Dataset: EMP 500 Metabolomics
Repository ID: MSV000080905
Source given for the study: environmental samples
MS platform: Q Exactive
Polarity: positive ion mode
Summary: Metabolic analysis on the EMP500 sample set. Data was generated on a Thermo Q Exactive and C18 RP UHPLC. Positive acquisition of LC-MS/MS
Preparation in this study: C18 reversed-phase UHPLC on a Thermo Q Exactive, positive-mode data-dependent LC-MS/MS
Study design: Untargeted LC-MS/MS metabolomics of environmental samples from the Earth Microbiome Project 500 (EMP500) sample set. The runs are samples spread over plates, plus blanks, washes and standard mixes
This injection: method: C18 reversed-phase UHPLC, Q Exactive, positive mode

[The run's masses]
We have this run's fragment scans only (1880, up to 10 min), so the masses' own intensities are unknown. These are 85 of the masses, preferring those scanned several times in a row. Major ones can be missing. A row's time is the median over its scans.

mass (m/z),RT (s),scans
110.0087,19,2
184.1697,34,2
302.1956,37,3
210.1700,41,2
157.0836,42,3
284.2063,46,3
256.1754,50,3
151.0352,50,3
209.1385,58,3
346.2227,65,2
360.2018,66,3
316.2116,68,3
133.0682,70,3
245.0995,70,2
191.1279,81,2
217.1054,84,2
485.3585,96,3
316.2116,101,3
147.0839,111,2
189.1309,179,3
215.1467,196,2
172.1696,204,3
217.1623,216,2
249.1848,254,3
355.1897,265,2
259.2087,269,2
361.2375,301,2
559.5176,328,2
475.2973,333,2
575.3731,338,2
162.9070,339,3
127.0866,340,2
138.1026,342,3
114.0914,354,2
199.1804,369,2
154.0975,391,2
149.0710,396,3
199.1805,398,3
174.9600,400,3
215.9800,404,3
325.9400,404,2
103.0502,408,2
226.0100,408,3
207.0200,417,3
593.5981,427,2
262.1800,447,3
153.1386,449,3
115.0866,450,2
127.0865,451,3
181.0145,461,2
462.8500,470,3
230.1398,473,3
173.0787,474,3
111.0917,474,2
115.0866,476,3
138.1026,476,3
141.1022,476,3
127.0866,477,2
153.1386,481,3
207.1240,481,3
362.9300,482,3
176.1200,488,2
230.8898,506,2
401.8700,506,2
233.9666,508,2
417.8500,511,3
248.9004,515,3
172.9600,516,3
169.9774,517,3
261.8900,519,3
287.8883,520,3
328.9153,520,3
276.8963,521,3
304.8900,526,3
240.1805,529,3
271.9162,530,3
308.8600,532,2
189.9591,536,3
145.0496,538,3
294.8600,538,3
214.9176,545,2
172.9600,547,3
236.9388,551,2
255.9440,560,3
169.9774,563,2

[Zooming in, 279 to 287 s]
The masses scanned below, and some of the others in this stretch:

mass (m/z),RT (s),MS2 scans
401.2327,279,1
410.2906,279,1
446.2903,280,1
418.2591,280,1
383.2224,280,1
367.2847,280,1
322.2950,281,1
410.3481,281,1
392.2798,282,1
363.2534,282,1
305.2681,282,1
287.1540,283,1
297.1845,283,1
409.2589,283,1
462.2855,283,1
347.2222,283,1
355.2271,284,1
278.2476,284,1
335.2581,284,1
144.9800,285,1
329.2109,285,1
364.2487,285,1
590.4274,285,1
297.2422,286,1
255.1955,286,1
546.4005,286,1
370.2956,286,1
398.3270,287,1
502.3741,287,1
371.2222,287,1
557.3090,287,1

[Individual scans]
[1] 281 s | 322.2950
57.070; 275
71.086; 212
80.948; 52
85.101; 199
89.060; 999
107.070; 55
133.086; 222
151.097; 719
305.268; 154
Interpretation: Likely 2-[2-(2-undecoxyethoxy)ethoxy]ethanol, CCCCCCCCCCCOCCOCCOCCO or a close isomer (C17H36O4, [M+NH4]+). Confidence 0.72. Class: Organooxygen compounds.
Assigned peaks: 305.268 C17H37O4+; 151.097 C6H15O4+; 107.070 C4H11O3+; 85.101 C6H13+; 71.086 C5H11+; 57.070 C4H9+

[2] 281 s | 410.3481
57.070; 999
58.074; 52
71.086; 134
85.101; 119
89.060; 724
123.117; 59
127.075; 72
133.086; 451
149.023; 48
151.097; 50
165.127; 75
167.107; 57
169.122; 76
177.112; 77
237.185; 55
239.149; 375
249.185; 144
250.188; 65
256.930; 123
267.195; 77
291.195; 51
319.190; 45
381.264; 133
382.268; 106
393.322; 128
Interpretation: Tentatively 2-[2-[2-[2-(2-undecoxyethoxy)ethoxy]ethoxy]ethoxy]ethanol, CCCCCCCCCCCOCCOCCOCCOCCOCCO or a related isomer (C21H44O6, [M+NH4]+). Confidence 0.53.
Assigned peaks: 393.322 C21H45O6+; 239.149 C10H23O6+; 169.122 C10H17O2+; 167.107 C10H15O2+; 165.127 C11H17O+; 151.097 C6H15O4+; 127.075 C7H11O2+; 123.117 C9H15+; 85.101 C6H13+; 71.086 C5H11+; 57.070 C4H9+

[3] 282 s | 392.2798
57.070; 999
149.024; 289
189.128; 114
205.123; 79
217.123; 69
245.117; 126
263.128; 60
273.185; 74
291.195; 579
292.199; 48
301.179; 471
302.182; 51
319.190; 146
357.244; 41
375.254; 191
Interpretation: Ion C23H38NO4+, likely [M+NH4]+ of C23H34O4; structure open. Confidence 0.90.
Assigned peaks: 375.254 C23H35O4+; 357.244 C23H33O3+; 319.190 C19H27O4+; 291.195 C18H27O3+; 273.185 C18H25O2+; 263.128 C15H19O4+; 217.123 C14H17O2+; 205.123 C13H17O2+; 189.128 C13H17O+; 149.024 C8H5O3+; 57.070 C4H9+

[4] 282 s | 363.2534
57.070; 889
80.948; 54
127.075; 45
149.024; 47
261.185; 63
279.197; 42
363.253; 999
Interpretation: Ion formula C22H35O4+; adduct and structure open. Confidence 1.00.
Assigned peaks: 363.253 C22H35O4+ (precursor); 279.197 C17H27O3+; 261.185 C17H25O2+; 149.024 C8H5O3+; 127.075 C7H11O2+; 57.070 C4H9+

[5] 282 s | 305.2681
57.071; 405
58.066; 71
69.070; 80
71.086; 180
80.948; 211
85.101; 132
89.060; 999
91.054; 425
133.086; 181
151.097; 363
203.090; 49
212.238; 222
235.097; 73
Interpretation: Comes out with scan 1, and the two masses fit one molecule, C17H36O4, as [M+NH4]+ there and [M+H]+ here. Tentatively 2-[2-(2-undecoxyethoxy)ethoxy]ethanol, CCCCCCCCCCCOCCOCCOCCO or a related isomer (C17H36O4, [M+H]+). Confidence 0.63. Class: Organooxygen compounds.
Assigned peaks: 151.097 C6H15O4+; 91.054 C7H7+; 85.101 C6H13+; 71.086 C5H11+; 69.070 C5H9+; 57.071 C4H9+

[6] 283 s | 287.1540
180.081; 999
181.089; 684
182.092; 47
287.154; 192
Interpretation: Ion C20H19N2+, likely [M+H]+ of C20H18N2; structure open. Confidence 0.72.
Assigned peaks: 287.154 C20H19N2+ (precursor); 181.089 C13H11N+•; 180.081 C13H10N+

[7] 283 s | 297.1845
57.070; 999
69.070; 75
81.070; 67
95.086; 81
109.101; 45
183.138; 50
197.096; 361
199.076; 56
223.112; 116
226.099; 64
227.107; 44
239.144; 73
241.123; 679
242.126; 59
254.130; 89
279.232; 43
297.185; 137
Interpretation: Tentative composition C20H25O2+. Confidence 0.84.
Assigned peaks: 297.185 C20H25O2+ (precursor); 241.123 C16H17O2+; 239.144 C17H19O+; 227.107 C15H15O2+; 223.112 C16H15O+; 199.076 C13H11O2+; 197.096 C14H13O+; 183.138 C11H19O2+; 109.101 C8H13+; 95.086 C7H11+; 81.070 C6H9+; 69.070 C5H9+; 57.070 C4H9+

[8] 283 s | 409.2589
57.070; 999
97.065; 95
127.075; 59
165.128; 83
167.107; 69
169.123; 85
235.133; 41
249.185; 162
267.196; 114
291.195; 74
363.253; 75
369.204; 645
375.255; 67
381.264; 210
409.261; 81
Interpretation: Ion formula C23H37O6+; adduct and structure open. Confidence 0.97.
Assigned peaks: 409.261 C23H37O6+ (precursor); 381.264 C22H37O5+; 363.253 C22H35O4+; 291.195 C18H27O3+; 267.196 C16H27O3+; 249.185 C16H25O2+; 235.133 C14H19O3+; 169.123 C10H17O2+; 167.107 C10H15O2+; 165.128 C11H17O+; 127.075 C7H11O2+; 97.065 C6H9O+; 57.070 C4H9+

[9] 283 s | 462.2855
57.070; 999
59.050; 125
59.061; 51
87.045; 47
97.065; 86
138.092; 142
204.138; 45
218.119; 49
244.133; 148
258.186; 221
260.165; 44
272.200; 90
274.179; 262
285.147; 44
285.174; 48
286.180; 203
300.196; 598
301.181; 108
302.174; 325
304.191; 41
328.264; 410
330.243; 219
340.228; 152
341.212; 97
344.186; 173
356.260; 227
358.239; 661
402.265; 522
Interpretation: Tentative composition C26H40NO6+. Confidence 0.84.
Assigned peaks: 402.265 C24H36NO4+; 358.239 C22H32NO3+; 356.260 C23H34NO2+; 344.186 C20H26NO4+; 341.212 C22H29O3+; 340.228 C22H30NO2+; 330.243 C21H32NO2+; 328.264 C22H34NO+; 304.191 C18H26NO3+; 302.174 C18H24NO3+; 301.181 C19H25O3+; 300.196 C19H26NO2+; 286.180 C18H24NO2+; 274.179 C17H24NO2+; 272.200 C18H26NO+; 260.165 C16H22NO2+; 258.186 C17H24NO+; 244.133 C15H18NO2+; 218.119 C13H16NO2+; 204.138 C13H18NO+; 138.092 C8H12NO+; 97.065 C6H9O+; 87.045 C4H7O2+; 59.050 C3H7O+; 57.070 C4H9+

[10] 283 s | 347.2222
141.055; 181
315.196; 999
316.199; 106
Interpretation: Ion C21H31O4+, likely [M+H]+ of C21H30O4; structure open. Confidence 0.93.
Assigned peaks: 315.196 C20H27O3+; 141.055 C7H9O3+

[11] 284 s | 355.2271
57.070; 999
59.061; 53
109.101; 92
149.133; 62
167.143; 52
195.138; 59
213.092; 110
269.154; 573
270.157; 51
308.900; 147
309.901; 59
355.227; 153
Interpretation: Ion C23H31O3+, likely [M+H]+ of C23H30O3; structure open. Confidence 0.86.
Assigned peaks: 355.227 C23H31O3+ (precursor); 269.154 C18H21O2+; 213.092 C14H13O2+; 195.138 C12H19O2+; 167.143 C11H19O+; 149.133 C11H17+; 109.101 C8H13+; 57.070 C4H9+

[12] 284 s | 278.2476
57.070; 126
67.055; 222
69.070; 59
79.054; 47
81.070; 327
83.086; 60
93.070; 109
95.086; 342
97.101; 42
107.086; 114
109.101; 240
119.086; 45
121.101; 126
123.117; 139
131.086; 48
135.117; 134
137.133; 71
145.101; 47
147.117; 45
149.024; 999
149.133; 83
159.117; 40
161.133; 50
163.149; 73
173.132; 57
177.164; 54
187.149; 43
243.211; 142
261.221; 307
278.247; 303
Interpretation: Tentative composition C18H32NO+. Confidence 0.88.
Assigned peaks: 278.247 C18H32NO+ (precursor); 261.221 C18H29O+; 243.211 C18H27+; 177.164 C13H21+; 163.149 C12H19+; 161.133 C12H17+; 149.133 C11H17+; 147.117 C11H15+; 145.101 C11H13+; 137.133 C10H17+; 135.117 C10H15+; 131.086 C10H11+; 123.117 C9H15+; 121.101 C9H13+; 119.086 C9H11+; 109.101 C8H13+; 107.086 C8H11+; 97.101 C7H13+; 95.086 C7H11+; 93.070 C7H9+; 83.086 C6H11+; 81.070 C6H9+; 79.054 C6H7+; 69.070 C5H9+; 67.055 C5H7+; 57.070 C4H9+

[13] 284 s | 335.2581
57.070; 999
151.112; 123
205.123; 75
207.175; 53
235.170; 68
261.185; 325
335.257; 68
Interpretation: Ion formula C21H35O3+; adduct and structure open. Confidence 1.00.
Assigned peaks: 335.257 C21H35O3+ (precursor); 261.185 C17H25O2+; 235.170 C15H23O2+; 207.175 C14H23O+; 205.123 C13H17O2+; 151.112 C10H15O+; 57.070 C4H9+

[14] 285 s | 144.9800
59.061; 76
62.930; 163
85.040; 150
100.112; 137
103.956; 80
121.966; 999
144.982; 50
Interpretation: No confident match or formula.

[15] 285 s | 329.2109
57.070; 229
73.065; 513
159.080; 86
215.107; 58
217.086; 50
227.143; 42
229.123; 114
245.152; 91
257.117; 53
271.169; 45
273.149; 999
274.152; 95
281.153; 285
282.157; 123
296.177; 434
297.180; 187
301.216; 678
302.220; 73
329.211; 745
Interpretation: Ion formula C21H29O3+; adduct and structure open. Confidence 1.00.
Assigned peaks: 329.211 C21H29O3+ (precursor); 301.216 C20H29O2+; 296.177 C20H24O2+•; 281.153 C19H21O2+; 273.149 C17H21O3+; 271.169 C18H23O2+; 257.117 C16H17O3+; 229.123 C15H17O2+; 227.143 C16H19O+; 217.086 C13H13O3+; 215.107 C14H15O2+; 159.080 C11H11O+; 73.065 C4H9O+; 57.070 C4H9+

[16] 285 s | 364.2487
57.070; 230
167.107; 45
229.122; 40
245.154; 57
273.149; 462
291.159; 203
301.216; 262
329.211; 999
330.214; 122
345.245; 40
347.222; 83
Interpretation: Comes out with scan 10, and the two masses fit one molecule, C21H30O4, as [M+H]+ there and [M+NH4]+ here. The ion is then C21H34NO4+.
Assigned peaks: 347.222 C21H31O4+; 329.211 C21H29O3+; 301.216 C20H29O2+; 291.159 C17H23O4+; 245.154 C16H21O2+; 167.107 C10H15O2+; 57.070 C4H9+

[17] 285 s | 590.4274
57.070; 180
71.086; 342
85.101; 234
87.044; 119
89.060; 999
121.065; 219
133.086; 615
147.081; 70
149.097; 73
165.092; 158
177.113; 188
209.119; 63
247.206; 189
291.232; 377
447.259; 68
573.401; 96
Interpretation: Tentatively CCCCCCCCCc1ccc(OCCOCCOCCOCCOCCOCCOCCOCCO)cc1 or a related isomer (C31H56O9, [M+NH4]+). Confidence 0.52. Class: Phenol ethers.
Assigned peaks: 573.401 C31H57O9+; 447.259 C22H39O9+; 291.232 C19H31O2+; 247.206 C17H27O+; 165.092 C10H13O2+; 149.097 C10H13O+; 147.081 C10H11O+; 121.065 C8H9O+; 87.044 C4H7O2+; 85.101 C6H13+; 71.086 C5H11+; 57.070 C4H9+
Candidates for C31H56O9 [M+NH4]+, with the chance of each: CCCCCCCCCc1ccc(OCCOCCOCCOCCOCCOCCOCCOCCO)cc1: 0.30; CCCCCCC(C)(C)c1ccc(OCCOCCOCCOCCOCCOCCOCCOCCO)cc1: 0.20; not listed: 0.50

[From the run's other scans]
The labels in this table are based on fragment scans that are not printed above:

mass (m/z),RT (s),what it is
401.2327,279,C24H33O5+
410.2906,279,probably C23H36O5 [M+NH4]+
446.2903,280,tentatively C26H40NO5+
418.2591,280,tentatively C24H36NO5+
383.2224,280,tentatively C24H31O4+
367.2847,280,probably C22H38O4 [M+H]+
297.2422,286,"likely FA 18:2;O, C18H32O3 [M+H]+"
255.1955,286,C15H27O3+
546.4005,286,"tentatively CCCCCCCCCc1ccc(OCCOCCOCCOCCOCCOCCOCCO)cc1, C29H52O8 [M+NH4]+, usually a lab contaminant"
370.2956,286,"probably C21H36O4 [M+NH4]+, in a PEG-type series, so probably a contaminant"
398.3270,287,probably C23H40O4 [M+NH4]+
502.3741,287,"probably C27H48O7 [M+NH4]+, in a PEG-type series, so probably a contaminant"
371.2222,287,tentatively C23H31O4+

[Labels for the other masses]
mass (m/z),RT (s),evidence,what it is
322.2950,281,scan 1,"likely 2-[2-(2-undecoxyethoxy)ethoxy]ethanol or an isomer, C17H36O4 [M+NH4]+, usually a lab contaminant"
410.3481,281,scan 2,"tentatively 2-[2-[2-[2-(2-undecoxyethoxy)ethoxy]ethoxy]ethoxy]ethanol or an isomer, C21H44O6 [M+NH4]+, usually a lab contaminant"
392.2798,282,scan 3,probably C23H34O4 [M+NH4]+
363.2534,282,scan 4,C22H35O4+
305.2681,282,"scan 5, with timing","probably [M+H]+ of the molecule that gives 322.2950 (likely 2-[2-(2-undecoxyethoxy)ethoxy]ethanol or an isomer), usually a lab contaminant"
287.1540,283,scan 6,probably C20H18N2 [M+H]+
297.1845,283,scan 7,tentatively C20H25O2+
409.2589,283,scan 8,C23H37O6+
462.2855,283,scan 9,tentatively C26H40NO6+
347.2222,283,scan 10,probably C21H30O4 [M+H]+
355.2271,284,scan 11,probably C23H30O3 [M+H]+
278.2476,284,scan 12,tentatively C18H32NO+
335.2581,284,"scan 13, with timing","probably [M+H-H2O]+ of the molecule that gives 370.2956 (C21H36O4), in a PEG-type series, so probably a contaminant"
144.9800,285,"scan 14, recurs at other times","not assigned (perhaps background, or a peak's tail)"
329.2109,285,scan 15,C21H29O3+
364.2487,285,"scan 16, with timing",probably [M+NH4]+ of the molecule that gives 347.2222 (C21H30O4)
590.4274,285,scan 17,"tentatively CCCCCCCCCc1ccc(OCCOCCOCCOCCOCCOCCOCCOCCO)cc1 or an isomer, C31H56O9 [M+NH4]+, usually a lab contaminant"
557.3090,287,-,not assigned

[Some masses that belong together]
- At 281 s, 2 masses probably come from one molecule, likely 2-[2-(2-undecoxyethoxy)ethoxy]ethanol or an isomer (C17H36O4), usually a lab contaminant: 322.2950 [M+NH4]+ and 305.2681 [M+H]+.
- At 283 s, 2 masses probably come from one molecule, C21H30O4: 347.2222 [M+H]+ and 364.2487 [M+NH4]+.
- At 286 s, 2 masses probably come from one molecule, C21H36O4, in a PEG-type series, so probably a contaminant: 370.2956 [M+NH4]+ and 335.2581 [M+H-H2O]+.